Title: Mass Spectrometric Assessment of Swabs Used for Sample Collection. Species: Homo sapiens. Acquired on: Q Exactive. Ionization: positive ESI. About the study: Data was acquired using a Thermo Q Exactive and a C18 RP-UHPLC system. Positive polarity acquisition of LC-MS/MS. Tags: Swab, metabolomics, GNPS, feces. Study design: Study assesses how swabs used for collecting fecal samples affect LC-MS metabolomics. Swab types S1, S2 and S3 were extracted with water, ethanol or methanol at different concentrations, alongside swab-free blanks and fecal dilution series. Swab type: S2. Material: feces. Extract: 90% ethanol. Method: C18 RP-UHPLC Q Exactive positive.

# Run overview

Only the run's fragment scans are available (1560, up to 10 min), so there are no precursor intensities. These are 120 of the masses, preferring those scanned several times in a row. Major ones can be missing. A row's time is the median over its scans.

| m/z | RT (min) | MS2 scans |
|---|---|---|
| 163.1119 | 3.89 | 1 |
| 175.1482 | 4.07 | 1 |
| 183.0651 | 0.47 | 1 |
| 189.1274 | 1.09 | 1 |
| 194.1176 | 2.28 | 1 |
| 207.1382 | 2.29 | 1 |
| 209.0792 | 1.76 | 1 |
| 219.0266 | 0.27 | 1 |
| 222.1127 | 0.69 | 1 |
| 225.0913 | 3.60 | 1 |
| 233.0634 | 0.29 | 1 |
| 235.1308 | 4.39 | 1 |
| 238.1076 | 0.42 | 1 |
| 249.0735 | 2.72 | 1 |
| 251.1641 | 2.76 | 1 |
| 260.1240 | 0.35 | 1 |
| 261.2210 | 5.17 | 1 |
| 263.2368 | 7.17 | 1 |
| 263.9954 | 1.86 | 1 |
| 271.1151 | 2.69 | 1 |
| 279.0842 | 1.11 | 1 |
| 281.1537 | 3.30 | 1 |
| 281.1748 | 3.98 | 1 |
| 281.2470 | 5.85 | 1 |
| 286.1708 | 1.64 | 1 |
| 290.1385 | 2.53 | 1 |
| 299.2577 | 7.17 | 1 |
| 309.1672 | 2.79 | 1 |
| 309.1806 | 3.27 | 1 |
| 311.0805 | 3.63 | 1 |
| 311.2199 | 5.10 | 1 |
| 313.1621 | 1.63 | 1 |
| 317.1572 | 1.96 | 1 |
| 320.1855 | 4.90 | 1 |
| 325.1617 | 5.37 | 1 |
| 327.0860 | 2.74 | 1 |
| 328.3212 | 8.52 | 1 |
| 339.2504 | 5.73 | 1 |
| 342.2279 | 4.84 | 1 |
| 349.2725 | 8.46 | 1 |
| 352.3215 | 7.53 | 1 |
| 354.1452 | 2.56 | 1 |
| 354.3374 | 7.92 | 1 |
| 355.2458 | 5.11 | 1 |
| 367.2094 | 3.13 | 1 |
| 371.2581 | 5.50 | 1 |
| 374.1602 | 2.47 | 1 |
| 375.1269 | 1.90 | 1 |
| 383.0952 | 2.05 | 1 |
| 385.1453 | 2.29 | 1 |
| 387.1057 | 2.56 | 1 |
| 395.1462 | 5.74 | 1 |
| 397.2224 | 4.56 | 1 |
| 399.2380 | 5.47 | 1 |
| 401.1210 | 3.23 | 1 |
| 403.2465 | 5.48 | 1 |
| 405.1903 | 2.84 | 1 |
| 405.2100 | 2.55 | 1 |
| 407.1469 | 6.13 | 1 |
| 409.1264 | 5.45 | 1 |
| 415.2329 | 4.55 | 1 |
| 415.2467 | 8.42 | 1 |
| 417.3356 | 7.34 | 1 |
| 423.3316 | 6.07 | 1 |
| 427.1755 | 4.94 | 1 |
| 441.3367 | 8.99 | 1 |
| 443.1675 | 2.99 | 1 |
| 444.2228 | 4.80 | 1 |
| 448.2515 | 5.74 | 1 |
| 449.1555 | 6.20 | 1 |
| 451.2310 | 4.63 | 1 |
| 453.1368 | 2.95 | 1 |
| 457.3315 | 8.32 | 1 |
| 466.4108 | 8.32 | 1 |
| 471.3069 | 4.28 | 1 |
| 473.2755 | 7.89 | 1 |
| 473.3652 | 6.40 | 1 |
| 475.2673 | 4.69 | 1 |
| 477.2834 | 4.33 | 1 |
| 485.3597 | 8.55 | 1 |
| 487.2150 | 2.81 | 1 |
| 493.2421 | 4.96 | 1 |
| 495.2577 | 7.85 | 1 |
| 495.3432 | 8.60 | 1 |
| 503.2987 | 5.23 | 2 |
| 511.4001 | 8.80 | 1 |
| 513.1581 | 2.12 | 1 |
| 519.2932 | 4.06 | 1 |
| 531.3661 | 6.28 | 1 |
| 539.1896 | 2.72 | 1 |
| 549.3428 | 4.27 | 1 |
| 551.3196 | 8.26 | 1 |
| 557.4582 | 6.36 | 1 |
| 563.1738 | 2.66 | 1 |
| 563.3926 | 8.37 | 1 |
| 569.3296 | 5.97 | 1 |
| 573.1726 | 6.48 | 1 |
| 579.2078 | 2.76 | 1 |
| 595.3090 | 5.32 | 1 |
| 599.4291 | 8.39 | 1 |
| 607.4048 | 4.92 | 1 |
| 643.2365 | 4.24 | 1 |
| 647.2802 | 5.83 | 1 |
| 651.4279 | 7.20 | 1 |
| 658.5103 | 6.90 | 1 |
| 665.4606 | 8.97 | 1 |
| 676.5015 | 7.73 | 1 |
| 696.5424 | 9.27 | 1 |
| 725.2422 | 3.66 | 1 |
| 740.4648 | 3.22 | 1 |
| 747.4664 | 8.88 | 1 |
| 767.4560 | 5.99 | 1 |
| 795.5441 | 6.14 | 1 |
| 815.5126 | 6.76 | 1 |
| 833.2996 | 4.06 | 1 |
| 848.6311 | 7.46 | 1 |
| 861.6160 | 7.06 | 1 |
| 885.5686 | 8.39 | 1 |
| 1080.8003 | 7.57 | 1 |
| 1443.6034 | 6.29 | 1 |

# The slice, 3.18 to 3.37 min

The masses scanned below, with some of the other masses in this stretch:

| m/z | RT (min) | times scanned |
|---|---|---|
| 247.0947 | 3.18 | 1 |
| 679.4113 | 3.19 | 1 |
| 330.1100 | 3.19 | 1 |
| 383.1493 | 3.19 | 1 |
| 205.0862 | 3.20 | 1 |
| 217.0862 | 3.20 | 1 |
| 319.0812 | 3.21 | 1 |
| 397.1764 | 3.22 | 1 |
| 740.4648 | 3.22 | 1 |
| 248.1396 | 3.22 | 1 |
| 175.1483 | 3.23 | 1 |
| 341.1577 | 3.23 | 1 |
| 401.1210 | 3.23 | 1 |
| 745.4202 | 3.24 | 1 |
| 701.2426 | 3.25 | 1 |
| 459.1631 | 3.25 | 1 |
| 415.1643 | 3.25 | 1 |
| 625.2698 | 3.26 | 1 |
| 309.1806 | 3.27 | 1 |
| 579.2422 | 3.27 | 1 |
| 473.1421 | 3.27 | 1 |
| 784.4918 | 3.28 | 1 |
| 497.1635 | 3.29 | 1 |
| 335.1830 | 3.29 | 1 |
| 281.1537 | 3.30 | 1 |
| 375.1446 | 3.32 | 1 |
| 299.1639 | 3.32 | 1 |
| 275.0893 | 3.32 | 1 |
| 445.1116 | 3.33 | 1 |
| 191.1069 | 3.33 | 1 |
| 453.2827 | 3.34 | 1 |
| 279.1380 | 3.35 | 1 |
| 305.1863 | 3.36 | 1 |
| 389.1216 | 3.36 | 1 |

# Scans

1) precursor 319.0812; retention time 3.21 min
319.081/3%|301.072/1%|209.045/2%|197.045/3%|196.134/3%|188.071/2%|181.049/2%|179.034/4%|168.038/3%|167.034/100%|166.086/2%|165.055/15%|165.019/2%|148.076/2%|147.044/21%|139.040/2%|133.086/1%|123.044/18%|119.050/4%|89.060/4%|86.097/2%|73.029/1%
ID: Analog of 3`,4,4`,5,7-Pentahydroxyflavan (Oc1cc(O)c2c(c1)OC(c1ccc(O)c(O)c1)CC2O); mass difference +27.9949, +CO. Formula C16H14O7, [M+H]+. The formula is firmer than the structure.
Peak formulas, by exact mass: 119.050 C8H7O+ | 123.044 C7H7O2+ | 139.040 C7H7O3+ | 147.044 C9H7O2+ | 165.019 C8H5O4+ | 165.055 C9H9O3+ | 167.034 C8H7O4+ | 179.034 C9H7O4+ | 181.049 C9H9O4+ | 319.081 C16H15O7+ (precursor)

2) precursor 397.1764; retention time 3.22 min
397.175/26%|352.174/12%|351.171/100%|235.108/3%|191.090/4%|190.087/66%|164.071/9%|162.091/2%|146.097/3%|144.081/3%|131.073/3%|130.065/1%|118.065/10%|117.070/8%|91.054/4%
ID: Putatively Benazeprilat (C22H24N2O5, [M+H]+): O=C(O)CN1C(=O)C(NC(CCc2ccccc2)C(=O)O)CCc2ccccc21. Class: Carboxylic acids and derivatives.
Peak formulas, by exact mass: 91.054 C7H7+ benzyl/tropylium | 117.070 C9H9+ | 118.065 C8H8N+ | 130.065 C9H8N+ | 144.081 C10H10N+ | 146.097 C10H12N+ | 162.091 C10H12NO+ | 164.071 C9H10NO2+ | 190.087 C11H12NO2+ | 235.108 C12H15N2O3+ from *NC1CCc2ccccc2N(CC(=O)O)C1=O | 351.171 C21H23N2O3+ (CH2O2 lost) | 397.175 C22H25N2O5+ (precursor)

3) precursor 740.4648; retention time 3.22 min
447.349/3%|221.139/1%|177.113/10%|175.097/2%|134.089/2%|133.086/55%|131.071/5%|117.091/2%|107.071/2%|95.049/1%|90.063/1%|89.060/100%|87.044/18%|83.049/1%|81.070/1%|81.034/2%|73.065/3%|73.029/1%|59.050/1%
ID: [M+NH4]+ of C32H66O17, probably HO-PEG16-OH, OCCOCCOCCOCCOCCOCCOCCOCCOCCOCCOCCOCCOCCOCCOCCOCCO. Class: Organooxygen compounds.
Chance of each structure for C32H66O17 [M+NH4]+: HO-PEG16-OH, OCCOCCOCCOCCOCCOCCOCCOCCOCCOCCOCCOCCOCCOCCOCCOCCO 84% | not listed 16%
Peak formulas, by exact mass: 87.044 C4H7O2+ | 89.060 C4H9O2+ from *CCOCCO | 131.071 C6H11O3+ | 133.086 C6H13O3+ from *CCOCCOCCO | 177.113 C8H17O4+ from *CCOCCOCCOCCO

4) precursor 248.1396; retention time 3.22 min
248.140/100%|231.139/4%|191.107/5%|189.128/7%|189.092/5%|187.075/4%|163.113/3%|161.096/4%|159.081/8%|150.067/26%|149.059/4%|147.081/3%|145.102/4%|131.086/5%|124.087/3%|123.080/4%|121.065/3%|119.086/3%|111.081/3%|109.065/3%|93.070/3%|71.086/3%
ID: [M+H]+ of C13H17N3O2; best candidate, uncertain: 3,N4-4-Oxo-(2E)-nonenal-cytosine, CCCCCC(=O)Cc1cnc2cc[nH]c(=O)n12.
Chance of each structure for C13H17N3O2 [M+H]+: 3,N4-4-Oxo-(2E)-nonenal-cytosine, CCCCCC(=O)Cc1cnc2cc[nH]c(=O)n12 51% | 2-ethyl-N-(2-oxo-1,3-dihydrobenzimidazol-5-yl)butanamide, CCC(CC)C(=O)Nc1ccc2[nH]c(=O)[nH]c2c1 4% | not listed 45%
Peak formulas, by exact mass: 71.086 C5H11+ | 93.070 C7H9+ | 109.065 C7H9O+ | 111.081 C7H11O+ | 119.086 C9H11+ | 121.065 C8H9O+ | 123.080 C8H11O+ | 124.087 C6H10N3+ | 131.086 C10H11+ | 145.102 C11H13+ | 147.081 C10H11O+ | 150.067 C7H8N3O+ (C6H10O lost) | 159.081 C11H11O+ (C2H7N3O lost) | 161.096 C11H13O+ (C2H5N3O lost) | 163.113 C11H15O+ (C2H3N3O lost) | 187.075 C12H11O2+ (CH7N3 lost) | 189.092 C12H13O2+ (CH5N3 lost) | 191.107 C12H15O2+ (CH3N3 lost) | 248.140 C13H18N3O2+ (precursor)

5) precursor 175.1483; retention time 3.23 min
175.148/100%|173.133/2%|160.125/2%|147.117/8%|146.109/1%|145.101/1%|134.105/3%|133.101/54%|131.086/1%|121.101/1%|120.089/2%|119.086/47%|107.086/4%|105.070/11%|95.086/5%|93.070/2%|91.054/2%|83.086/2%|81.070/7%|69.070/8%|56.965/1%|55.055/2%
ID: Composition C13H19+; not identified further.
Chance of each structure for C13H20O [M+H-H2O]+: 2,5,5-trimethyl-1,3,6,7-tetrahydronaphthalen-2-ol, CC1(O)CC=C2C(=CCCC2(C)C)C1 12% | CC1=CC2=CC(O)CC(C)(C)C2CC1 (in silico) 3% | not listed 85%
Peak formulas, by exact mass: 55.055 C4H7+ | 69.070 C5H9+ | 81.070 C6H9+ (C7H10 lost) | 93.070 C7H9+ (C6H10 lost) | 95.086 C7H11+ (C6H8 lost) | 105.070 C8H9+ (C5H10 lost) | 107.086 C8H11+ (C5H8 lost) | 119.086 C9H11+ (C4H8 lost) | 133.101 C10H13+ (C3H6 lost) | 147.117 C11H15+ (C2H4 lost) | 175.148 C13H19+ (precursor)

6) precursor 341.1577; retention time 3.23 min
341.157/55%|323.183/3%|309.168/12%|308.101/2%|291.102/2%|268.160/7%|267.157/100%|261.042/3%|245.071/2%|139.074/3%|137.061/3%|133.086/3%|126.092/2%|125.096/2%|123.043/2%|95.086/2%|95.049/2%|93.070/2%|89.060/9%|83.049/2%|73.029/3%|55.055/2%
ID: Tentative composition C15H26NaO7+.
Peak formulas, by exact mass: 89.060 C4H9O2+ | 267.157 C13H24NaO4+ (C2H2O3 lost) | 341.157 C15H26NaO7+ (precursor)

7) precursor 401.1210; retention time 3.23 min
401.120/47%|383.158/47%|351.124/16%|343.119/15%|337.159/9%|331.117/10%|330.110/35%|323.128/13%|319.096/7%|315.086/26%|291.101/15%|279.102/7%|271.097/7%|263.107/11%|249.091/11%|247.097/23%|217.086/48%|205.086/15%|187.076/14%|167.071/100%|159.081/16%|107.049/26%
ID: C19H22NaO8+; most likely C19H22O8 as [M+Na]+. No structure assigned.
Peak formulas, by exact mass: 107.049 C7H7O+ | 159.081 C11H11O+ | 167.071 C9H11O3+ | 187.076 C12H11O2+ | 205.086 C12H13O3+ | 217.086 C13H13O3+ | 247.097 C14H15O4+ | 249.091 C17H13O2+ | 263.107 C18H15O2+ | 271.097 C16H15O4+ | 279.102 C18H15O3+ | 315.086 C17H15O6+ | 330.110 C18H18O6+• | 343.119 C19H19O6+ | 401.120 C19H22NaO8+ (precursor)

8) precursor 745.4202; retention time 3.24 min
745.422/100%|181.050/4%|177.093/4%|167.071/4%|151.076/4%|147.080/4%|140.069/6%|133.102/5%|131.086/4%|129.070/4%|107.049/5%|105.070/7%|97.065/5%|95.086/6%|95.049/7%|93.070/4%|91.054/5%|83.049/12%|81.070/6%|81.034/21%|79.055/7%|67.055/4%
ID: Elutes with scan 3, and the two masses fit one molecule, C32H66O17, as [M+NH4]+ there and [M+Na]+ here. [M+Na]+ of C32H66O17, probably HO-PEG16-OH, OCCOCCOCCOCCOCCOCCOCCOCCOCCOCCOCCOCCOCCOCCOCCOCCO. Class: Organooxygen compounds. Another ion of the same compound would help confirm this.
Peak formulas, by exact mass: 67.055 C5H7+ | 79.055 C6H7+ | 81.034 C5H5O+ | 81.070 C6H9+ | 83.049 C5H7O+ | 91.054 C7H7+ | 93.070 C7H9+ | 95.049 C6H7O+ | 95.086 C7H11+ | 97.065 C6H9O+ | 105.070 C8H9+ | 107.049 C7H7O+ | 129.070 C10H9+ | 131.086 C10H11+ | 133.102 C10H13+ | 151.076 C9H11O2+ | 167.071 C9H11O3+ | 181.050 C9H9O4+ | 745.422 C32H66NaO17+ (precursor)

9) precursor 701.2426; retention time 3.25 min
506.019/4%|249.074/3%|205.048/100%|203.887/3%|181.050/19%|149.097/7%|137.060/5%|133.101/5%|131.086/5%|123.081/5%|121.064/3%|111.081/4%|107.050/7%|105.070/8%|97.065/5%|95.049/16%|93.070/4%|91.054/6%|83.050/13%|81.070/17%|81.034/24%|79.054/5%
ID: Small ions: 149.097 C10H13O+, 137.060 C8H9O2+, 107.050 C7H7O+, 105.070 C8H9+, 95.049 C6H7O+, 91.054 C7H7+, 83.050 C5H7O+, 81.070 C6H9+, 81.034 C5H5O+. Formula candidates: C33H42NaO15+, score 0.10.

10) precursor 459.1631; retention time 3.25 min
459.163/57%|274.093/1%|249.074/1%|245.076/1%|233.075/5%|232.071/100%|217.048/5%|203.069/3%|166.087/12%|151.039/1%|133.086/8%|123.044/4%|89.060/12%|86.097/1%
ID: [M+Na]+ of C22H28O9; best candidate, uncertain: COc1cc(C(O)C(CO)Oc2c(OC)cc(C=CCO)cc2OC)cc(OC)c1O.
Chance of each structure for C22H28O9 [M+Na]+: COc1cc(C(O)C(CO)Oc2c(OC)cc(C=CCO)cc2OC)cc(OC)c1O 51% | not listed 49%
Peak formulas, by exact mass: 89.060 C4H9O2+ | 123.044 C7H7O2+ | 133.086 C6H13O3+ | 217.048 C10H10NaO4+ | 232.071 C11H13NaO4+• | 459.163 C22H28NaO9+ (precursor)

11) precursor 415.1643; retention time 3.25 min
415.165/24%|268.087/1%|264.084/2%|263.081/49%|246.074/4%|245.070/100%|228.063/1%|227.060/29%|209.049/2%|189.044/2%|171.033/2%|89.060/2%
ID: Formula candidates: C16H33O8P2+, score 0.16; C17H27N4O6S+, score 0.15.

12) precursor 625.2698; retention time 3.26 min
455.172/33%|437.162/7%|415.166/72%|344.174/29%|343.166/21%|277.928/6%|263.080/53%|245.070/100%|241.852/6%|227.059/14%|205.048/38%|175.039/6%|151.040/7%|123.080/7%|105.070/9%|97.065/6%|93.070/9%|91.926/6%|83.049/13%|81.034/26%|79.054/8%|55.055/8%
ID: Small ions: 105.070 C8H9+, 97.065 C6H9O+, 93.070 C7H9+, 83.049 C5H7O+, 81.034 C5H5O+, 79.054 C6H7+, 55.055 C4H7+.

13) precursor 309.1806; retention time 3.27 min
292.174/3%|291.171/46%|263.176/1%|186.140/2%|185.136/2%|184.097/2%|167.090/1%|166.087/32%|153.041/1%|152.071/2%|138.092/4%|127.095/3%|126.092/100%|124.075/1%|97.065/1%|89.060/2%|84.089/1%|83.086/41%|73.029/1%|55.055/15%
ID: Tentative composition C16H25N2O4+. Another ion of the same compound would help confirm this.
Peak formulas, by exact mass: 55.055 C4H7+ | 83.086 C6H11+ | 126.092 C7H12NO+ | 166.087 C9H12NO2+ | 291.171 C16H23N2O3+ (H2O lost)

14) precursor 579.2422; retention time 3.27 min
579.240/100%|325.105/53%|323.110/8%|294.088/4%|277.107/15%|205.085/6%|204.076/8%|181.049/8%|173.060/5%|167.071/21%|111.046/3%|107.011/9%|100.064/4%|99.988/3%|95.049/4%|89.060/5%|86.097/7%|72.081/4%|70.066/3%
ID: Small ions: 167.071 C9H11O3+, 95.049 C6H7O+, 89.060 C4H9O2+, 86.097 C5H12N+, 72.081 C4H10N+, 70.066 C4H8N+.

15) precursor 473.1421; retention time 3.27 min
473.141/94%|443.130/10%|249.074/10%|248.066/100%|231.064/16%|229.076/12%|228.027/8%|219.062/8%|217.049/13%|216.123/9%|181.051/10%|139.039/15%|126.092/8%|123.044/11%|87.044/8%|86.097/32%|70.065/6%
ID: Small ions: 139.039 C7H7O3+, 126.092 C7H12NO+, 123.044 C7H7O2+, 87.044 C4H7O2+, 86.097 C5H12N+, 70.065 C4H8N+.

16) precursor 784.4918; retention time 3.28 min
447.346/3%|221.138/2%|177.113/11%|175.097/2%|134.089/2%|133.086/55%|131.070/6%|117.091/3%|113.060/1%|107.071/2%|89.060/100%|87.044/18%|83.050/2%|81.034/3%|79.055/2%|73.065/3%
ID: [M+NH4]+ of C34H70O18, probably HO-PEG17-OH, OCCOCCOCCOCCOCCOCCOCCOCCOCCOCCOCCOCCOCCOCCOCCOCCOCCO. Class: Organooxygen compounds.
Chance of each structure for C34H70O18 [M+NH4]+: HO-PEG17-OH, OCCOCCOCCOCCOCCOCCOCCOCCOCCOCCOCCOCCOCCOCCOCCOCCOCCO 87% | not listed 13%
Peak formulas, by exact mass: 87.044 C4H7O2+ | 89.060 C4H9O2+ from *CCOCCO | 131.070 C6H11O3+ | 133.086 C6H13O3+ from *CCOCCOCCO | 177.113 C8H17O4+ from *CCOCCOCCOCCO

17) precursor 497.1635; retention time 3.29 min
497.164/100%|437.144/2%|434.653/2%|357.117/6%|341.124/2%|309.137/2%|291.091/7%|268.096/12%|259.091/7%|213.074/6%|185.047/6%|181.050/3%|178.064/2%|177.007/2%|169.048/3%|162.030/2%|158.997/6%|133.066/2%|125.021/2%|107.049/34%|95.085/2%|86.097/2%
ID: Tentative composition C21H30NaO12+. A better scan would help confirm this.
Peak formulas, by exact mass: 95.085 C7H11+ | 107.049 C7H7O+ | 125.021 C4H6NaO3+ | 133.066 C9H9O+ | 169.048 C6H10NaO4+ | 181.050 C9H9O4+ | 213.074 C8H14NaO5+ | 341.124 C16H21O8+ | 437.144 C19H26NaO10+ (C2H4O2 lost) | 497.164 C21H30NaO12+ (precursor)

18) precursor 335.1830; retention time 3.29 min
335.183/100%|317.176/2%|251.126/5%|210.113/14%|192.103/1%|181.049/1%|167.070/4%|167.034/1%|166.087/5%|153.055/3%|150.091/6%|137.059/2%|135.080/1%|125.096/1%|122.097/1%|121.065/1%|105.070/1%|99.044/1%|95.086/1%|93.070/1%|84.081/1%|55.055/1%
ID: Tentative composition C17H28NaO5+. A better scan would help confirm this.

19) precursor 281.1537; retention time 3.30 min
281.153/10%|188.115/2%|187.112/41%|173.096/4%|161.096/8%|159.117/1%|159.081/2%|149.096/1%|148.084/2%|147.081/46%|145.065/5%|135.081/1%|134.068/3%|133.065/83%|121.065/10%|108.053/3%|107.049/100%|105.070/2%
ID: Composition C19H21O2+; not identified further.
Peak formulas, by exact mass: 107.049 C7H7O+ | 121.065 C8H9O+ | 133.065 C9H9O+ | 145.065 C10H9O+ | 147.081 C10H11O+ | 161.096 C11H13O+ | 187.112 C13H15O+ (C6H6O lost) | 281.153 C19H21O2+ (precursor)

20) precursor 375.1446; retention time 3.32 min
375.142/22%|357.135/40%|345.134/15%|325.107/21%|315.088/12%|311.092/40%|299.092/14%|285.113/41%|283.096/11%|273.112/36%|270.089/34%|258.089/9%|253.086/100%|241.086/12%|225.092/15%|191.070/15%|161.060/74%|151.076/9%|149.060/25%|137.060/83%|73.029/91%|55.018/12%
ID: [M+H]+ of C20H22O7; a weak lead is COc1cc(C2Oc3c(OC)cc(C(=O)CCO)cc3C2CO)ccc1O or something close to it.
Chance of each structure for C20H22O7 [M+H]+: COc1cc(C2Oc3c(OC)cc(C(=O)CCO)cc3C2CO)ccc1O 36% | not listed 64%
Peak formulas, by exact mass: 55.018 C3H3O+ | 73.029 C3H5O2+ | 137.060 C8H9O2+ | 149.060 C9H9O2+ | 151.076 C9H11O2+ | 161.060 C10H9O2+ | 191.070 C11H11O3+ | 225.092 C15H13O2+ | 241.086 C15H13O3+ | 253.086 C16H13O3+ | 270.089 C16H14O4+• | 273.112 C16H17O4+ | 283.096 C17H15O4+ (C3H8O3 lost) | 285.113 C17H17O4+ (C3H6O3 lost) | 299.092 C17H15O5+ (C3H8O2 lost) | 311.092 C18H15O5+ | 315.088 C17H15O6+ (C3H8O lost) | 325.107 C19H17O5+ | 345.134 C19H21O6+ (CH2O lost) | 357.135 C20H21O6+ (H2O lost) | 375.142 C20H23O7+ (precursor)

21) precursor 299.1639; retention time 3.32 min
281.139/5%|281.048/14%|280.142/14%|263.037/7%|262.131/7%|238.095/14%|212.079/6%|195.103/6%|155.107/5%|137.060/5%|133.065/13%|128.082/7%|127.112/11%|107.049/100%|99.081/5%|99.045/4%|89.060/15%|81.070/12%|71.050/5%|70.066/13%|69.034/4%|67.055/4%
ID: Small ions: 155.107 C9H15O2+, 128.082 C5H10N3O+, 107.049 C7H7O+, 89.060 C4H9O2+, 81.070 C6H9+, 70.066 C4H8N+.

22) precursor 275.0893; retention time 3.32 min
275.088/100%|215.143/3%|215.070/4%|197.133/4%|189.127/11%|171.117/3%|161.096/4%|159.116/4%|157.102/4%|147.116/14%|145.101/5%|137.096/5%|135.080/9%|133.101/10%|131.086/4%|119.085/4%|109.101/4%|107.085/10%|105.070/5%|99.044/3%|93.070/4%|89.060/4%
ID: Tentative composition C13H16NaO5+.
Peak formulas, by exact mass: 89.060 C4H9O2+ | 93.070 C7H9+ | 99.044 C5H7O2+ | 105.070 C8H9+ | 107.085 C8H11+ | 109.101 C8H13+ | 119.085 C9H11+ | 131.086 C10H11+ | 133.101 C10H13+ | 135.080 C9H11O+ | 137.096 C9H13O+ | 145.101 C11H13+ | 147.116 C11H15+ | 157.102 C12H13+ | 161.096 C11H13O+ | 215.070 C13H11O3+ | 275.088 C13H16NaO5+ (precursor)

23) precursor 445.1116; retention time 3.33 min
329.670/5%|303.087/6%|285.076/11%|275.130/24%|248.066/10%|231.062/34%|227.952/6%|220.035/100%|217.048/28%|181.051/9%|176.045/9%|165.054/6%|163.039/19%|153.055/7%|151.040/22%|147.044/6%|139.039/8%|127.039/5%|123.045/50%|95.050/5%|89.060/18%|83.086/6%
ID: Small ions: 153.055 C8H9O3+, 139.039 C7H7O3+, 127.039 C6H7O3+, 123.045 C7H7O2+, 89.060 C4H9O2+, 83.086 C6H11+. Formula candidates: C16H22N4O9P+, score 0.10.

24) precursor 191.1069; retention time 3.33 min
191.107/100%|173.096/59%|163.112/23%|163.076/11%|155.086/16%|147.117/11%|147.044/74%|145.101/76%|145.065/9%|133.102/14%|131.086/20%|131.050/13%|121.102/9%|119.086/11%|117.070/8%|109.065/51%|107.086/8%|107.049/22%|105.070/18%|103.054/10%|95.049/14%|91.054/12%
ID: Composition C12H15O2+; not identified further.
Peak formulas, by exact mass: 91.054 C7H7+ | 95.049 C6H7O+ (C6H8O lost) | 103.054 C8H7+ (C4H8O2 lost) | 105.070 C8H9+ (C4H6O2 lost) | 107.049 C7H7O+ (C5H8O lost) | 107.086 C8H11+ (C4H4O2 lost) | 109.065 C7H9O+ (C5H6O lost) | 117.070 C9H9+ (C3H6O2 lost) | 119.086 C9H11+ (C3H4O2 lost) | 121.102 C9H13+ (C3H2O2 lost) | 131.050 C9H7O+ (C3H8O lost) | 131.086 C10H11+ (C2H4O2 lost) | 133.102 C10H13+ (C2H2O2 lost) | 145.065 C10H9O+ (C2H6O lost) | 145.101 C11H13+ (CH2O2 lost) | 147.044 C9H7O2+ (C3H8 lost) | 147.117 C11H15+ (CO2 lost) | 155.086 C12H11+ (2 H2O lost) | 163.076 C10H11O2+ (C2H4 lost) | 163.112 C11H15O+ (CO lost) | 173.096 C12H13O+ (H2O lost) | 191.107 C12H15O2+ (precursor)

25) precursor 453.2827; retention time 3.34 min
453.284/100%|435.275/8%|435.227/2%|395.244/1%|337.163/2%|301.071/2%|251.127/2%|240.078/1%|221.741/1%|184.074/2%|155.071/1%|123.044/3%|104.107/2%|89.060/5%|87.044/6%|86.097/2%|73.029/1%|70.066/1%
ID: Small ions: 155.071 C8H11O3+, 104.107 C5H14NO+, 89.060 C4H9O2+, 87.044 C4H7O2+, 86.097 C5H12N+, 73.029 C3H5O2+, 70.066 C4H8N+.

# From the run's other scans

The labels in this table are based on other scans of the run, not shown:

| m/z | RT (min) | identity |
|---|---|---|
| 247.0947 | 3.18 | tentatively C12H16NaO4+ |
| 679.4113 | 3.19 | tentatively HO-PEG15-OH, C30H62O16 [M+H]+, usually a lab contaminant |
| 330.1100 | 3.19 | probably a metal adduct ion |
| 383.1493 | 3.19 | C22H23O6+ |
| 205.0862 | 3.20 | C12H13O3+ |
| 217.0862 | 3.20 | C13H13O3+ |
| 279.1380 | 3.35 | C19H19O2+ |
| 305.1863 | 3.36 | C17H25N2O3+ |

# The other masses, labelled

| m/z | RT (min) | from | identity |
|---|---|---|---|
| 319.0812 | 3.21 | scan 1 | probably C16H14O7 [M+H]+ |
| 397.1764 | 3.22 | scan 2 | putatively Benazeprilat, C22H24N2O5 [M+H]+ |
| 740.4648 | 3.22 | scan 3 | likely HO-PEG16-OH, C32H66O17 [M+NH4]+, usually a lab contaminant |
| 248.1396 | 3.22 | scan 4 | tentatively 3,N4-4-Oxo-(2E)-nonenal-cytosine, C13H17N3O2 [M+H]+ |
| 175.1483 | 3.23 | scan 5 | C13H19+ |
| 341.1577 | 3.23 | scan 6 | tentatively C15H26NaO7+ |
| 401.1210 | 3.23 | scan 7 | probably C19H22O8 [M+Na]+ |
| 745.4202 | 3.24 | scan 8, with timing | probably [M+Na]+ of the molecule that gives 740.4648 (likely HO-PEG16-OH), usually a lab contaminant |
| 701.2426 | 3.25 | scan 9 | not assigned |
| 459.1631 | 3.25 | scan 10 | tentatively COc1cc(C(O)C(CO)Oc2c(OC)cc(C=CCO)cc2OC)cc(OC)c1O, C22H28O9 [M+Na]+ |
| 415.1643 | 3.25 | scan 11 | not assigned |
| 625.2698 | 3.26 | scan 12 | not assigned |
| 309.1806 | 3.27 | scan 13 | tentatively C16H25N2O4+ |
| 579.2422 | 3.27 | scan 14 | not assigned |
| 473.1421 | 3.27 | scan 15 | not assigned |
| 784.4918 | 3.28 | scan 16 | likely HO-PEG17-OH, C34H70O18 [M+NH4]+, usually a lab contaminant |
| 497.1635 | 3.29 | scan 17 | tentatively C21H30NaO12+ |
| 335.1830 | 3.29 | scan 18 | tentatively C17H28NaO5+ |
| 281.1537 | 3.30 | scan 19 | C19H21O2+ |
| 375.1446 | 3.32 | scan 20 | tentatively COc1cc(C2Oc3c(OC)cc(C(=O)CCO)cc3C2CO)ccc1O or an isomer, C20H22O7 [M+H]+ |
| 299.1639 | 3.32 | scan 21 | not assigned |
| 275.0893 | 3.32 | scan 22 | tentatively C13H16NaO5+ |
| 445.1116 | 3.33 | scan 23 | not assigned |
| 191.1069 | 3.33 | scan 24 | C12H15O2+ |
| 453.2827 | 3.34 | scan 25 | not assigned |
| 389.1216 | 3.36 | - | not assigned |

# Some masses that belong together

- At 3.22 min, 2 masses probably come from one molecule, likely HO-PEG16-OH (C32H66O17), usually a lab contaminant: 740.4648 [M+NH4]+ and 745.4202 [M+Na]+.